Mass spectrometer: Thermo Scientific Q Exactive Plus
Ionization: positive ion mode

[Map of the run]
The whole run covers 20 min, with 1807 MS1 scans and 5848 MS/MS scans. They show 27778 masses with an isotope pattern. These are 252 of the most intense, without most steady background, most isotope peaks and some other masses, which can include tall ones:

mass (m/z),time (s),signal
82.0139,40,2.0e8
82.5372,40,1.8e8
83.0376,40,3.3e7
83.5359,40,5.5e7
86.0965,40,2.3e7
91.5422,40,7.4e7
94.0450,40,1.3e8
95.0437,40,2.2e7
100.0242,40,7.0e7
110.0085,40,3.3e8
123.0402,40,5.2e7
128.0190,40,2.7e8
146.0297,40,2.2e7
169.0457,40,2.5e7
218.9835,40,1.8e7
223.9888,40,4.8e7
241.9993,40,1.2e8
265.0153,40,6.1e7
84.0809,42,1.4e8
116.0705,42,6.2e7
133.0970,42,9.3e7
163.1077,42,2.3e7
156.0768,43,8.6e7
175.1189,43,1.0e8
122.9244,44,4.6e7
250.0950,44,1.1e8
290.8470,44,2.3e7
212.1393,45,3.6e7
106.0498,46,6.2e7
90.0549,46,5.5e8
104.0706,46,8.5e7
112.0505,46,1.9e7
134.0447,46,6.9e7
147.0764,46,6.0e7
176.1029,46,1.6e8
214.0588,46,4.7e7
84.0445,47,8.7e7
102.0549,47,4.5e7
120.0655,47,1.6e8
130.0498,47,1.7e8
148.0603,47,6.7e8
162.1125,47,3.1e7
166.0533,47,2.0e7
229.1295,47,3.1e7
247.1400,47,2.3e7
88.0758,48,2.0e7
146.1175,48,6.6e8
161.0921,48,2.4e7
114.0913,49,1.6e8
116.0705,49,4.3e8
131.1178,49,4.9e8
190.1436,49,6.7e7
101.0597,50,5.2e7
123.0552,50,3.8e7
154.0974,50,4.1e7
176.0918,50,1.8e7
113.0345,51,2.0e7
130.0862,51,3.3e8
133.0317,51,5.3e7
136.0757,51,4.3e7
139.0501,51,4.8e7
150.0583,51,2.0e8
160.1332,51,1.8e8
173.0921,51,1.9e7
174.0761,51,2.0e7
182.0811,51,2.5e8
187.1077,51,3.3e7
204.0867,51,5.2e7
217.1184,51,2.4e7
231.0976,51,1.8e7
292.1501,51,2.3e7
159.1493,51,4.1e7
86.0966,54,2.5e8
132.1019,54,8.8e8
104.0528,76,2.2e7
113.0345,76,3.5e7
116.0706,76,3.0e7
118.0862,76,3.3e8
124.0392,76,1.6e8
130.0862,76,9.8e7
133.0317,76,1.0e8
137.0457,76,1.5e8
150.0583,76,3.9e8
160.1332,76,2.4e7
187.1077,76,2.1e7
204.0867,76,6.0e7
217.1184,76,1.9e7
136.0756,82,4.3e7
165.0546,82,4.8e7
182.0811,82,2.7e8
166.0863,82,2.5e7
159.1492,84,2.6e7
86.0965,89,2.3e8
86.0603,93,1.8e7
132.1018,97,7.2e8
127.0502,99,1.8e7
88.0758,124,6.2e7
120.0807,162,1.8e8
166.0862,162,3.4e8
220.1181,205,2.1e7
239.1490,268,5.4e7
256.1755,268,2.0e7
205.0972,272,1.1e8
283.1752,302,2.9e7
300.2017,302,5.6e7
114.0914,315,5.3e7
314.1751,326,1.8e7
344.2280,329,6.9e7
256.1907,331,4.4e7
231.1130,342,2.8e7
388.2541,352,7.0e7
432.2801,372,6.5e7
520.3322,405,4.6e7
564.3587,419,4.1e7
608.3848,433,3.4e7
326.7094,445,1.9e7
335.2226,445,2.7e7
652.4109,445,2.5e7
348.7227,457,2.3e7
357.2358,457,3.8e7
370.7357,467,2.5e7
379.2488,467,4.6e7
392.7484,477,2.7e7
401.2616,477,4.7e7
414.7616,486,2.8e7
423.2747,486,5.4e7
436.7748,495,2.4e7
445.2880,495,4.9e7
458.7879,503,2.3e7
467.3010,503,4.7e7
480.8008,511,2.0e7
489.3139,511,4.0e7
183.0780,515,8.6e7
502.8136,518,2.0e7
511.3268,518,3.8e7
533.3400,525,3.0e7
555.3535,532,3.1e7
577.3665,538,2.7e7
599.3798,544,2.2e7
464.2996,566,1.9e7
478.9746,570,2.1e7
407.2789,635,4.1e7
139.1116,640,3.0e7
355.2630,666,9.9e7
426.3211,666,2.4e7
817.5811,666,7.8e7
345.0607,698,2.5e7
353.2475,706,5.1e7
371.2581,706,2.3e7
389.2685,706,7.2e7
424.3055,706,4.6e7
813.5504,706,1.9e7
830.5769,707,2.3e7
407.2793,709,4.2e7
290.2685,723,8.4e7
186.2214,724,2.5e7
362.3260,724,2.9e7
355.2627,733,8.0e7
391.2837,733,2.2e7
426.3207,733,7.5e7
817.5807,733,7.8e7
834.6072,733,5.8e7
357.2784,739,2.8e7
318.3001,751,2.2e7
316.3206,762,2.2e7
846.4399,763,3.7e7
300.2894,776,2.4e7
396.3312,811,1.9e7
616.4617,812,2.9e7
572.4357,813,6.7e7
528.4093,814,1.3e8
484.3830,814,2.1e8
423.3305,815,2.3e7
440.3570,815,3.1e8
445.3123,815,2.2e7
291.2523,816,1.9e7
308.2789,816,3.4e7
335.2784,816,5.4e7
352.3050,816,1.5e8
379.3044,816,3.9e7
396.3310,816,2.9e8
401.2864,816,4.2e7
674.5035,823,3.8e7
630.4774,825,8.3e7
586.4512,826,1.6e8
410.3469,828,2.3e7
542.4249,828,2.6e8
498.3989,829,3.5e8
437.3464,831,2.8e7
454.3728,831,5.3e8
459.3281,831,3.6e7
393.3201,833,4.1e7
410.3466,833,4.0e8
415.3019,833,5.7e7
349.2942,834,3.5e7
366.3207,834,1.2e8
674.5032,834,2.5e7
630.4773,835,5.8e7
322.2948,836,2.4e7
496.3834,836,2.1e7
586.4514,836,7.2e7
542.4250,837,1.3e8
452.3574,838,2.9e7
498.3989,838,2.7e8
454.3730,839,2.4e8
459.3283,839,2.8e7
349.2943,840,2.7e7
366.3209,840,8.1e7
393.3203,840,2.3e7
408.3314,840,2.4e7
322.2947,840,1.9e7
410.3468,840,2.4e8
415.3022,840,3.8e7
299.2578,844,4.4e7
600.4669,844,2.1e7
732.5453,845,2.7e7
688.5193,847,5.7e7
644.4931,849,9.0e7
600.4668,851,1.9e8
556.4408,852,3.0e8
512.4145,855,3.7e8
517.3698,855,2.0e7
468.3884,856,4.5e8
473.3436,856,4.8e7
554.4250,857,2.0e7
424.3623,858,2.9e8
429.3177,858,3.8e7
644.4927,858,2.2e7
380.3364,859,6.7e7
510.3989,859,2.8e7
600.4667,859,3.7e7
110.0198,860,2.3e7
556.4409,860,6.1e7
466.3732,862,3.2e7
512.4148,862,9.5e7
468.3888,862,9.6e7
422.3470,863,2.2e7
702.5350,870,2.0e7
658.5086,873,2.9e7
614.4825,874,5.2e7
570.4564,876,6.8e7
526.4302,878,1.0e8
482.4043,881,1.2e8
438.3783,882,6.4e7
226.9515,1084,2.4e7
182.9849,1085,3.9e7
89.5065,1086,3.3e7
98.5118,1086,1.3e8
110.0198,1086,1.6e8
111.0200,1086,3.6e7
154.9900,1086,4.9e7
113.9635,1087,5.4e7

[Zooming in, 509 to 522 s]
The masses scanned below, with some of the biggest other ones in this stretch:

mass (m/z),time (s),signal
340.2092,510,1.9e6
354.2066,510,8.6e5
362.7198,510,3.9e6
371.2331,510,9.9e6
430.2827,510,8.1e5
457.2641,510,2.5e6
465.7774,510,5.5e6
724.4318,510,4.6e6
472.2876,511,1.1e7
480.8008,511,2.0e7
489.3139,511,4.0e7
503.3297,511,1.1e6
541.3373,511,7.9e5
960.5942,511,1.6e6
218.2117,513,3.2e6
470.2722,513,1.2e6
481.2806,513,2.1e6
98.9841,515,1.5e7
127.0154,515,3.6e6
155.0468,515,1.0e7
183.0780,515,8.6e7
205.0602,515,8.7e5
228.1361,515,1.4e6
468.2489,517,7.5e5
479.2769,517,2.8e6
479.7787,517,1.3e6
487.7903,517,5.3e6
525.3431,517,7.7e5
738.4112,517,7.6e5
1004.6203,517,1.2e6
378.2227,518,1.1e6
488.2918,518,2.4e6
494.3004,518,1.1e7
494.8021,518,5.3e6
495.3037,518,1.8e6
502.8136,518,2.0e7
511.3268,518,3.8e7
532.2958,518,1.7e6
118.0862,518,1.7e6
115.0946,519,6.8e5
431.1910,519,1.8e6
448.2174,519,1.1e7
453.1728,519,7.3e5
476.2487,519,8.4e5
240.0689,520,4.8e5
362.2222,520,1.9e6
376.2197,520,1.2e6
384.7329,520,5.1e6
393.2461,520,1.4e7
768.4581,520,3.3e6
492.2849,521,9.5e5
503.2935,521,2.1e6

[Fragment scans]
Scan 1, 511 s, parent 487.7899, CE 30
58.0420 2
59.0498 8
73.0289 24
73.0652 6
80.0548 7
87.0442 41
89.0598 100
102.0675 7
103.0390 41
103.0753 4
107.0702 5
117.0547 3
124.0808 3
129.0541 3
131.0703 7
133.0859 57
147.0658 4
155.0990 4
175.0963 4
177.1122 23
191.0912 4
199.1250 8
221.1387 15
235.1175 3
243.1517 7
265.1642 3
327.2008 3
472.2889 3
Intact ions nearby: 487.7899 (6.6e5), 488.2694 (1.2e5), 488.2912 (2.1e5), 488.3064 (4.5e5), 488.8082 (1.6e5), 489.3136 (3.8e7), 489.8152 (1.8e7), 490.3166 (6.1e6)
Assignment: Likely multiply charged ion. This ion alone may not settle the call. (p = 0.90) The spectrum may be mixed.

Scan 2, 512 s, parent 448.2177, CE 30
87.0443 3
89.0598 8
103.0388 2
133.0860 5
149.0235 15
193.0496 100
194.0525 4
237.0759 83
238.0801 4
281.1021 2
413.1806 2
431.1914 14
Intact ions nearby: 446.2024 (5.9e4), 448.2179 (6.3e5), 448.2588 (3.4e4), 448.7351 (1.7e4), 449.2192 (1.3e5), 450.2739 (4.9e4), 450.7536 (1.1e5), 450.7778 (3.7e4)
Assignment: Tentatively O=C(OCCOCCOCCO)c1ccc(C(=O)OCCOCCOCCO)cc1 or a related isomer (C20H30O10, [M+NH4]+). (p = 0.51). Likely class: Benzene and substituted derivatives.
Peak formulas, by exact mass: m/z 431.1914 C20H31O10+ loss of NH3; m/z 237.0759 C12H13O5+; m/z 193.0496 C10H9O4+; m/z 149.0235 C8H5O3+; m/z 89.0598 C4H9O2+
Candidates for C20H30O10 [M+NH4]+, with the chance of each: O=C(OCCOCCOCCO)c1ccc(C(=O)OCCOCCOCCO)cc1 0.18; O=C(OCCOCCOCCO)c1ccccc1C(=O)OCCOCCOCCO 0.15; not listed 0.67

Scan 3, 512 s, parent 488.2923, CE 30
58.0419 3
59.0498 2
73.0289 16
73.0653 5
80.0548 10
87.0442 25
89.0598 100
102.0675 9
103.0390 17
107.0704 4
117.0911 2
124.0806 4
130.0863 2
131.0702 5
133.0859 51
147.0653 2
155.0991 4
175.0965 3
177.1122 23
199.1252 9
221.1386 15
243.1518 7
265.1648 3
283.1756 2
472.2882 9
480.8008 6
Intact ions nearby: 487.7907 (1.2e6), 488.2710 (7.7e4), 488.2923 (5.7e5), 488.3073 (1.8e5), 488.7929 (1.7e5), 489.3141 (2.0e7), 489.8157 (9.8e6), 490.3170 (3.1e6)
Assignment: By mass alone: 103.0390 C4H7O3+, 89.0598 C4H9O2+, 87.0442 C4H7O2+, 73.0289 C3H5O2+. Commonly read as 89.0598 (polyethylene glycol unit), though other structures fit. The spectrum may be mixed.

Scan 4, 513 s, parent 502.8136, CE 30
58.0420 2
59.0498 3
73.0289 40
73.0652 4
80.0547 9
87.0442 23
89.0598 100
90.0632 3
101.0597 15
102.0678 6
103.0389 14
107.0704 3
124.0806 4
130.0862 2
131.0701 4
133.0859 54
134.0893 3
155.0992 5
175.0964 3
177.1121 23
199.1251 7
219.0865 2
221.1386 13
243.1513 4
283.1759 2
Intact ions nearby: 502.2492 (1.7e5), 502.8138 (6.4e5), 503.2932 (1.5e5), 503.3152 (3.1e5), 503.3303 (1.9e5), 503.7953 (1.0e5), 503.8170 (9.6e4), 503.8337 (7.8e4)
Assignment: Likely multiply charged ion. This ion alone may not settle the call. (p = 0.90) The spectrum may be mixed.

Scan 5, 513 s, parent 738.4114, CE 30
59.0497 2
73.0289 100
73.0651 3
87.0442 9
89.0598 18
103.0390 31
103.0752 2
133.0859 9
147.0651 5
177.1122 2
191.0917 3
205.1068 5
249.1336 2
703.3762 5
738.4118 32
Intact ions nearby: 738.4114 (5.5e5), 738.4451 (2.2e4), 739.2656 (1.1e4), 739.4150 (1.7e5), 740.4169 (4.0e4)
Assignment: Likely formula C31H60O18 ([M+NH4]+, ion C31H64NO18+). (p = 0.82).
Peak formulas, by exact mass: m/z 738.4118 C31H64NO18+ (precursor); m/z 703.3762 C31H59O17+ loss of H2O + NH3; m/z 205.1068 C9H17O5+; m/z 147.0651 C6H11O4+; m/z 103.0390 C4H7O3+; m/z 89.0598 C4H9O2+; m/z 87.0442 C4H7O2+; m/z 73.0289 C3H5O2+
Candidates for C31H60O18 [M+NH4]+, with the chance of each: COC(=O)COCCOCCOCCOCCOCCOCCOCCOCCOCCOCCOCCOCCOCCOCC(=O)O 0.21; O=COCCOCCOCCOCCOCCOCCOCCOCCOCCOCCOCCOCCOCCOCCOCC(=O)O (in silico) 0.06; not listed 0.73

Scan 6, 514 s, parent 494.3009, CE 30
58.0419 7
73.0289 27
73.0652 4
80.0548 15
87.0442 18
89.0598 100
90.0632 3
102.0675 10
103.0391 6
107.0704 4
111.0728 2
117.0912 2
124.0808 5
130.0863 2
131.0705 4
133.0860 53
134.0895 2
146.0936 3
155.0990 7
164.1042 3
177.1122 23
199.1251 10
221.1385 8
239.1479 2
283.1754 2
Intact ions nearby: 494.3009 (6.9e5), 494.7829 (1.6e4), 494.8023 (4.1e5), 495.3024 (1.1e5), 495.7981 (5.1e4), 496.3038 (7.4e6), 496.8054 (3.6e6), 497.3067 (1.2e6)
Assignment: Likely multiply charged ion. This ion alone may not settle the call. (p = 0.90)

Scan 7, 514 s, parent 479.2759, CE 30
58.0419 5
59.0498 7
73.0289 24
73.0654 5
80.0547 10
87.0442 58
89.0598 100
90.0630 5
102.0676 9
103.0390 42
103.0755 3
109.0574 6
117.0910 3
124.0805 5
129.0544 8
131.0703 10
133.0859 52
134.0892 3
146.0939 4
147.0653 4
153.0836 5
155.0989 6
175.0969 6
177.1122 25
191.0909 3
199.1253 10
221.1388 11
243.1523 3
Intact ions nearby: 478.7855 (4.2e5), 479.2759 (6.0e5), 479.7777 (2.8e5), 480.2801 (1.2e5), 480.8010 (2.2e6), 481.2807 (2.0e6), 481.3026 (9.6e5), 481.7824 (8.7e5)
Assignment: Formula candidates: C23H44O8P+, score 0.57. Top candidate: [M+H]+ of C23H43O8P. Under C23H44O8P+: assigned ions: 221.1388 C10H21O5+, 177.1122 C8H17O4+, 175.0969 C8H15O4+, 147.0653 C6H11O4+, 131.0703 C6H11O3+, 129.0544 C6H9O3+, 103.0390 C4H7O3+, 89.0598 C4H9O2+, 87.0442 C4H7O2+, 73.0654 C4H9O+, 73.0289 C3H5O2+, 59.0498 C3H7O+. The spectrum may be mixed.

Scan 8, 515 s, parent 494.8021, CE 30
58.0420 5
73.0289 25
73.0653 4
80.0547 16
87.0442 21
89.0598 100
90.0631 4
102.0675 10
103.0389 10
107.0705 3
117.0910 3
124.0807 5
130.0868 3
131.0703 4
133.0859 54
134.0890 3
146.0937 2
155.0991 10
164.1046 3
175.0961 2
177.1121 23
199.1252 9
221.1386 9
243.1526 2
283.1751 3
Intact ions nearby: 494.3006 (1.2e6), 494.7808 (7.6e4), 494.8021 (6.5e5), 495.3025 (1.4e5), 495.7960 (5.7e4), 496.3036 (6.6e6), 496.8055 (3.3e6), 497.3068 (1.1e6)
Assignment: By mass alone: 103.0389 C4H7O3+, 89.0598 C4H9O2+, 87.0442 C4H7O2+, 73.0289 C3H5O2+. Commonly read as 89.0598 (polyethylene glycol unit), though other structures fit. The spectrum may be mixed.

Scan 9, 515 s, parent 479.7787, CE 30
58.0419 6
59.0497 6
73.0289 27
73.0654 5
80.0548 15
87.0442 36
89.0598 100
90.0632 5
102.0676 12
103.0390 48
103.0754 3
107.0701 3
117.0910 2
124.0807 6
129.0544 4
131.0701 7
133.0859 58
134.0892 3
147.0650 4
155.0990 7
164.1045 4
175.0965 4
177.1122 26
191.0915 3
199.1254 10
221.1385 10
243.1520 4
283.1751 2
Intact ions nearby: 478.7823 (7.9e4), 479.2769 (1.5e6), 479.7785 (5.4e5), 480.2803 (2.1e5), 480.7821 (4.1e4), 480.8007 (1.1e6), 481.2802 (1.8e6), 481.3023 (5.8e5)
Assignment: By mass alone: 131.0701 C6H11O3+, 103.0390 C4H7O3+, 89.0598 C4H9O2+, 87.0442 C4H7O2+, 73.0654 C4H9O+, 73.0289 C3H5O2+, 59.0497 C3H7O+. Commonly read as 89.0598 (polyethylene glycol unit), though other structures fit. The spectrum may be mixed.

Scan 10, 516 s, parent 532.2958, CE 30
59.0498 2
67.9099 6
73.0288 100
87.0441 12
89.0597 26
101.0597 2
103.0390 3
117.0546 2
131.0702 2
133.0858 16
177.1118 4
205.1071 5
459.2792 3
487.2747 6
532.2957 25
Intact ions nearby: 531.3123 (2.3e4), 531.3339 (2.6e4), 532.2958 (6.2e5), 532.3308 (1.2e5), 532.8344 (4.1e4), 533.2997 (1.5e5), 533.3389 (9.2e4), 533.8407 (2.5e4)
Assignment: Likely formula C22H42O13 ([M+NH4]+, ion C22H46NO13+). (p = 0.71). Likely class: Carboxylic acids and derivatives.
Peak formulas, by exact mass: m/z 532.2957 C22H46NO13+ (precursor); m/z 487.2747 C21H43O12+ loss of CH3NO; m/z 205.1071 C9H17O5+; m/z 177.1118 C8H17O4+; m/z 89.0597 C4H9O2+; m/z 87.0441 C4H7O2+; m/z 73.0288 C3H5O2+
Candidates for C22H42O13 [M+NH4]+, with the chance of each: O=C(O)CCOCCOCCOCCOCCOCCOCCOCCOCCOCCC(=O)O 0.18; O=COCCOCCOCCOCCOCCOCCOCCOCCOCCOCCOC=O (in silico) 0.09; O=CC(=O)OCCOCCOCCOCCOCCOCCOCCOCCOCCOCCO (in silico) 0.03; not listed 0.70

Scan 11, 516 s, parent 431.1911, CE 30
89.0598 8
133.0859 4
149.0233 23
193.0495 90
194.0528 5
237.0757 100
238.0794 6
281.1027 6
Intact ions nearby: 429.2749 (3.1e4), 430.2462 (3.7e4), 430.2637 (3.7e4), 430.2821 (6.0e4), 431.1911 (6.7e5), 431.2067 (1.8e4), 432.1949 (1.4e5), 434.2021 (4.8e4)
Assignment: Appears at about the same time as scan 2, and the two masses fit one molecule, C20H30O10, as [M+NH4]+ there and [M+H]+ here. That would make the ion C20H31O10+.
Peak formulas, by exact mass: m/z 281.1027 C14H17O6+; m/z 237.0757 C12H13O5+; m/z 193.0495 C10H9O4+; m/z 149.0233 C8H5O3+; m/z 89.0598 C4H9O2+
Candidates for C20H30O10 [M+H]+, with the chance of each: O=C(OCCOCCOCCO)c1ccc(C(=O)OCCOCCOCCO)cc1 0.22; O=C(OCCOCCOCCO)c1ccccc1C(=O)OCCOCCOCCO 0.03; not listed 0.75

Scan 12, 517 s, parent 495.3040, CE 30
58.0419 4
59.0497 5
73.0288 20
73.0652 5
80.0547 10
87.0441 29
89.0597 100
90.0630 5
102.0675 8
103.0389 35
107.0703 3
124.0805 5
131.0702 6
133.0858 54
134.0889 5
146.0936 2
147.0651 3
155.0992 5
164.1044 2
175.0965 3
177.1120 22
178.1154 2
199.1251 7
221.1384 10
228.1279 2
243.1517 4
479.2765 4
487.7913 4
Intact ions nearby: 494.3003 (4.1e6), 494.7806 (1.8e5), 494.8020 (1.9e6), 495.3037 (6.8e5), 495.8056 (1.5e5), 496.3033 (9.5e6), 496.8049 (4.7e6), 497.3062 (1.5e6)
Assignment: By mass alone: 131.0702 C6H11O3+, 103.0389 C4H7O3+, 89.0597 C4H9O2+, 87.0441 C4H7O2+, 73.0288 C3H5O2+, 59.0497 C3H7O+. Commonly read as 89.0597 (polyethylene glycol unit), though other structures fit. The spectrum may be mixed.

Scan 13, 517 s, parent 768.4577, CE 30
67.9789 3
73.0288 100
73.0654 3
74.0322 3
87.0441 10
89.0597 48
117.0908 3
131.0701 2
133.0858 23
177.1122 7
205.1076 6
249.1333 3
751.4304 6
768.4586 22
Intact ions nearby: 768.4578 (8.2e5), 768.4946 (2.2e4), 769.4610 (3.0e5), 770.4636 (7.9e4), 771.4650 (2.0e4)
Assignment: Likely formula C33H66O18 ([M+NH4]+, ion C33H70NO18+). (p = 0.77).
Peak formulas, by exact mass: m/z 768.4586 C33H70NO18+ (precursor); m/z 751.4304 C33H67O18+ loss of NH3; m/z 205.1076 C9H17O5+; m/z 177.1122 C8H17O4+; m/z 89.0597 C4H9O2+; m/z 87.0441 C4H7O2+; m/z 73.0288 C3H5O2+
Candidates for C33H66O18 [M+NH4]+, with the chance of each: O=C(O)CCOCCOCCOCCOCCOCCOCCOCCOCCOCCOCCOCCOCCOCCOCCOCCO 0.20; COC(=O)COCCOCCOCCOCCOCCOCCOCCOCCOCCOCCOCCOCCOCCOCCOCCO 0.11; O=COCCOCCOCCOCCOCCOCCOCCOCCOCCOCCOCCOCCOCCOCCOCCOCCO (in silico) 0.09; not listed 0.60

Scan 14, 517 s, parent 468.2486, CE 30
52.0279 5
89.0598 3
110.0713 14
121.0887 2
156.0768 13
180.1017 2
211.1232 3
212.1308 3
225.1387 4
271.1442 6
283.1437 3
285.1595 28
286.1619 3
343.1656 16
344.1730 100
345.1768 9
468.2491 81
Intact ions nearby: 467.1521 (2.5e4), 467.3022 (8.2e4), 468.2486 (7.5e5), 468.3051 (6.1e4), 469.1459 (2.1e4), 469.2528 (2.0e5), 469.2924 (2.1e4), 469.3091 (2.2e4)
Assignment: By mass alone: 156.0768 C6H10N3O2+, 110.0713 C5H8N3+.

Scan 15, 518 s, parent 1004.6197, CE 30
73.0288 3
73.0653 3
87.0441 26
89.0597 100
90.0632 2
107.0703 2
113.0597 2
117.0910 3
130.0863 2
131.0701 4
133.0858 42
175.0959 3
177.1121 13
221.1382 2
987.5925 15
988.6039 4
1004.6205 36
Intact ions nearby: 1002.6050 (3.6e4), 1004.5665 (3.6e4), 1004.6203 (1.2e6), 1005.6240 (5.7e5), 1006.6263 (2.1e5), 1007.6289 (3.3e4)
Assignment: [M+NH4]+ of C44H90O23, probably OCCOCCOCCOCCOCCOCCOCCOCCOCCOCCOCCOCCOCCOCCOCCOCCOCCOCCOCCOCCOCCOCCO. (p = 0.74). Likely class: Organooxygen compounds.
Peak formulas, by exact mass: m/z 1004.6205 C44H94NO23+ (precursor); m/z 987.5925 C44H91O23+ loss of NH3; m/z 177.1121 C8H17O4+; m/z 131.0701 C6H11O3+; m/z 89.0597 C4H9O2+; m/z 87.0441 C4H7O2+
Candidates for C44H90O23 [M+NH4]+, with the chance of each: OCCOCCOCCOCCOCCOCCOCCOCCOCCOCCOCCOCCOCCOCCOCCOCCOCCOCCOCCOCCOCCOCCO 0.74; not listed 0.26

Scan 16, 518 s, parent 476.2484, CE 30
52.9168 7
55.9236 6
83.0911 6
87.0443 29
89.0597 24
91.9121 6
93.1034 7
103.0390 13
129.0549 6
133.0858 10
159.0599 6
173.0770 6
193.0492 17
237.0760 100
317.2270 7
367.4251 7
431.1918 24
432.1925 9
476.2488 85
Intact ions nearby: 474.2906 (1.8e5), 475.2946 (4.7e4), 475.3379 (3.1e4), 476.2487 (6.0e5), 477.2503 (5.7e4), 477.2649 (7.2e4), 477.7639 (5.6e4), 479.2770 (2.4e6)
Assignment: Likely formula C22H34O10 ([M+NH4]+, ion C22H38NO10+). (p = 0.73).
Peak formulas, by exact mass: m/z 476.2488 C22H38NO10+ (precursor); m/z 431.1918 C20H31O10+ loss of C2H7N; m/z 237.0760 C12H13O5+; m/z 193.0492 C10H9O4+; m/z 129.0549 C6H9O3+; m/z 103.0390 C4H7O3+; m/z 89.0597 C4H9O2+; m/z 87.0443 C4H7O2+

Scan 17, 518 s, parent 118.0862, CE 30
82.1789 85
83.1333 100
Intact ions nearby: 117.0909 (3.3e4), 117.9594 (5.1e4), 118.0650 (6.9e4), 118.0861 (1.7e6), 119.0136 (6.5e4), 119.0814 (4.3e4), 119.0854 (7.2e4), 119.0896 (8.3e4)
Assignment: Tentative composition C5H12NO2+. A better scan would help confirm this. Some main peaks are unassigned, so the spectrum may be mixed.

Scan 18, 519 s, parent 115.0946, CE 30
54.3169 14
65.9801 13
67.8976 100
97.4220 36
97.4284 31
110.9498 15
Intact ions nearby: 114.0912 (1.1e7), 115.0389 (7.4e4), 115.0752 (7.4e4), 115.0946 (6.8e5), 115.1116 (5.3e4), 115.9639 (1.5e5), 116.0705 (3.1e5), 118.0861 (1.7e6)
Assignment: Tentative composition C6H12NO+. What was isolated is the M+1 isotope of that ion.

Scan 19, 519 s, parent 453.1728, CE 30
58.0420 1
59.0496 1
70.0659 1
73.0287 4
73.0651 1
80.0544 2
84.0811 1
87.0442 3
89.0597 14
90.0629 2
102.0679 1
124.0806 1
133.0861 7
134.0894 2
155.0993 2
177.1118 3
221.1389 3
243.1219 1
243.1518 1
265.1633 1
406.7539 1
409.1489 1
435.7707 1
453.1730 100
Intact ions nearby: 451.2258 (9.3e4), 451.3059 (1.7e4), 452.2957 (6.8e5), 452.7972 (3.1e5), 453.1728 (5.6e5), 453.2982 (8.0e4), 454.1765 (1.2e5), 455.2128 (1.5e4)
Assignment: Comes out with scan 2, and the two masses fit one molecule, C20H30O10, as [M+NH4]+ there and [M+Na]+ here. The ion is then C20H30NaO10+.
Peak formulas, by exact mass: m/z 453.1730 C20H30NaO10+ (precursor); m/z 243.1219 C12H19O5+; m/z 221.1389 C10H21O5+; m/z 177.1118 C8H17O4+; m/z 89.0597 C4H9O2+; m/z 87.0442 C4H7O2+; m/z 73.0651 C4H9O+; m/z 73.0287 C3H5O2+; m/z 59.0496 C3H7O+

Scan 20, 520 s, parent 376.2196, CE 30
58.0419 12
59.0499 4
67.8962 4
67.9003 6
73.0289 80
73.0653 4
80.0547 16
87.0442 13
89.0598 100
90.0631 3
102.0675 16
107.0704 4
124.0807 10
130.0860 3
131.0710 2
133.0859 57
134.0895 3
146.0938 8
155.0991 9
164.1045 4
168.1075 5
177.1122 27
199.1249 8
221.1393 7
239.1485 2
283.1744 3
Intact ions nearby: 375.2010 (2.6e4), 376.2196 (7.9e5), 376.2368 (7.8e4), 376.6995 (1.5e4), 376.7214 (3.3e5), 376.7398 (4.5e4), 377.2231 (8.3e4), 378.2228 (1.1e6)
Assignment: By mass alone: 89.0598 C4H9O2+, 87.0442 C4H7O2+, 73.0289 C3H5O2+. Commonly read as 89.0598 (polyethylene glycol unit), though other structures fit.

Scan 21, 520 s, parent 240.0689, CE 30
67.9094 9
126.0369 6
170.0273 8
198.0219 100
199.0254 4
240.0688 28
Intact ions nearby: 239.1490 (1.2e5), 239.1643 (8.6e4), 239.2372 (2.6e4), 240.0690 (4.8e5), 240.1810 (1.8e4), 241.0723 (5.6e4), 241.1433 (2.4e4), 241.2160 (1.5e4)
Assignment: C11H14NO3S+ fits the precursor's mass; [M+H]+ of C11H13NO3S. Structure not assigned.
Peak formulas, by exact mass: m/z 240.0688 C11H14NO3S+ (precursor); m/z 198.0219 C8H8NO3S+ loss of C3H6; m/z 170.0273 C7H8NO2S+ loss of C4H6O; m/z 126.0369 C6H8NS+

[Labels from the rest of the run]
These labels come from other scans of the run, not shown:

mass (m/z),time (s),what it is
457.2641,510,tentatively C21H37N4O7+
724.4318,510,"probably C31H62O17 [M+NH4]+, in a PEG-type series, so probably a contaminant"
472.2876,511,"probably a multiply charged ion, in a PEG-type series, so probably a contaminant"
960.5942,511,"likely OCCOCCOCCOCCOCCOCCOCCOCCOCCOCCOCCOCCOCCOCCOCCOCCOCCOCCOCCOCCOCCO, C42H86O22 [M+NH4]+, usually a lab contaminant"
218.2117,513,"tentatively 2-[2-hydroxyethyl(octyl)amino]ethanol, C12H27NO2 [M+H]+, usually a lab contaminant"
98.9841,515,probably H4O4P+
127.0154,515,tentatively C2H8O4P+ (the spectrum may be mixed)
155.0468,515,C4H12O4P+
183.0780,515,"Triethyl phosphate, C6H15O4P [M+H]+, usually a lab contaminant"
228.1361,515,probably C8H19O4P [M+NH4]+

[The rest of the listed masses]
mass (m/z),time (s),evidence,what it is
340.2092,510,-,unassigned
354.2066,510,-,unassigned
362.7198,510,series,"probably a PEG-type polymer or detergent, in a series 44.026 Da apart in neutral mass"
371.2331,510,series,"probably a PEG-type polymer or detergent, in a series 44.026 Da apart in neutral mass"
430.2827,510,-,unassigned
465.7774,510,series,"probably a PEG-type polymer or detergent, in a series 44.026 Da apart in neutral mass"
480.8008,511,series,"probably a PEG-type polymer or detergent, in a series 44.026 Da apart in neutral mass"
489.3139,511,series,"probably a PEG-type polymer or detergent, in a series 44.026 Da apart in neutral mass"
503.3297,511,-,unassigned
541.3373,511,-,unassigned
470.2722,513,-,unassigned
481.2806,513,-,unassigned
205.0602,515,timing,"probably [M+Na]+ of the molecule that gives 183.0780 (Triethyl phosphate), usually a lab contaminant"
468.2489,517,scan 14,unassigned
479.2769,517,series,"probably a PEG-type polymer or detergent, in a series 44.026 Da apart in neutral mass"
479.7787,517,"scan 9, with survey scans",probably an isotope peak of 479.2769
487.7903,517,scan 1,"probably a multiply charged ion, in a PEG-type series, so probably a contaminant"
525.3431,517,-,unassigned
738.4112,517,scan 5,probably C31H60O18 [M+NH4]+
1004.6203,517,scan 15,"likely OCCOCCOCCOCCOCCOCCOCCOCCOCCOCCOCCOCCOCCOCCOCCOCCOCCOCCOCCOCCOCCOCCO, C44H90O23 [M+NH4]+, usually a lab contaminant"
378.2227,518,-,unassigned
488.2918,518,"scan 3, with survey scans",probably an isotope peak of 487.7903
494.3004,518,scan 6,"probably a multiply charged ion, in a PEG-type series, so probably a contaminant"
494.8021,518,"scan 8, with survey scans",probably an isotope peak of 494.3004
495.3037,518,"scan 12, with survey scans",probably an isotope peak of 494.3004
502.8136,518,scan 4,"probably a multiply charged ion, in a PEG-type series, so probably a contaminant"
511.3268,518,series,"probably a PEG-type polymer or detergent, in a series 44.026 Da apart in neutral mass"
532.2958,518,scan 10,probably C22H42O13 [M+NH4]+
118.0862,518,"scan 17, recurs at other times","tentatively C5H12NO2+ (the spectrum may be mixed) (perhaps background, or a peak's tail)"
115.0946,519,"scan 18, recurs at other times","perhaps an isotope peak of C6H12NO+ (perhaps background, or a peak's tail)"
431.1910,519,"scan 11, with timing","probably [M+H]+ of the molecule that gives 448.2174 (tentatively O=C(OCCOCCOCCO)c1ccc(C(=O)OCCOCCOCCO)cc1 or an isomer), usually a lab contaminant"
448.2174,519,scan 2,"tentatively O=C(OCCOCCOCCO)c1ccc(C(=O)OCCOCCOCCO)cc1 or an isomer, C20H30O10 [M+NH4]+, usually a lab contaminant"
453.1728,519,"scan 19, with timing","probably [M+Na]+ of the molecule that gives 448.2174 (tentatively O=C(OCCOCCOCCO)c1ccc(C(=O)OCCOCCOCCO)cc1 or an isomer), usually a lab contaminant"
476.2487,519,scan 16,probably C22H34O10 [M+NH4]+
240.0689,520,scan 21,probably C11H13NO3S [M+H]+
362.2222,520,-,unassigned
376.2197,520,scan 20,unassigned
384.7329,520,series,"probably a PEG-type polymer or detergent, in a series 44.026 Da apart in neutral mass"
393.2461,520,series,"probably a PEG-type polymer or detergent, in a series 44.026 Da apart in neutral mass"
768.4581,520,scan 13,"probably C33H66O18 [M+NH4]+, in a PEG-type series, so probably a contaminant"
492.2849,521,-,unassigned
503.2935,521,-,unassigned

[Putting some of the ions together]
- At 515 s, 2 masses probably come from one molecule, Triethyl phosphate (C6H15O4P), usually a lab contaminant: 183.0780 [M+H]+ and 205.0602 [M+Na]+.
- At 519 s, 3 masses probably come from one molecule, tentatively O=C(OCCOCCOCCO)c1ccc(C(=O)OCCOCCOCCO)cc1 or an isomer (C20H30O10), usually a lab contaminant: 448.2174 [M+NH4]+, 431.1910 [M+H]+ and 453.1728 [M+Na]+.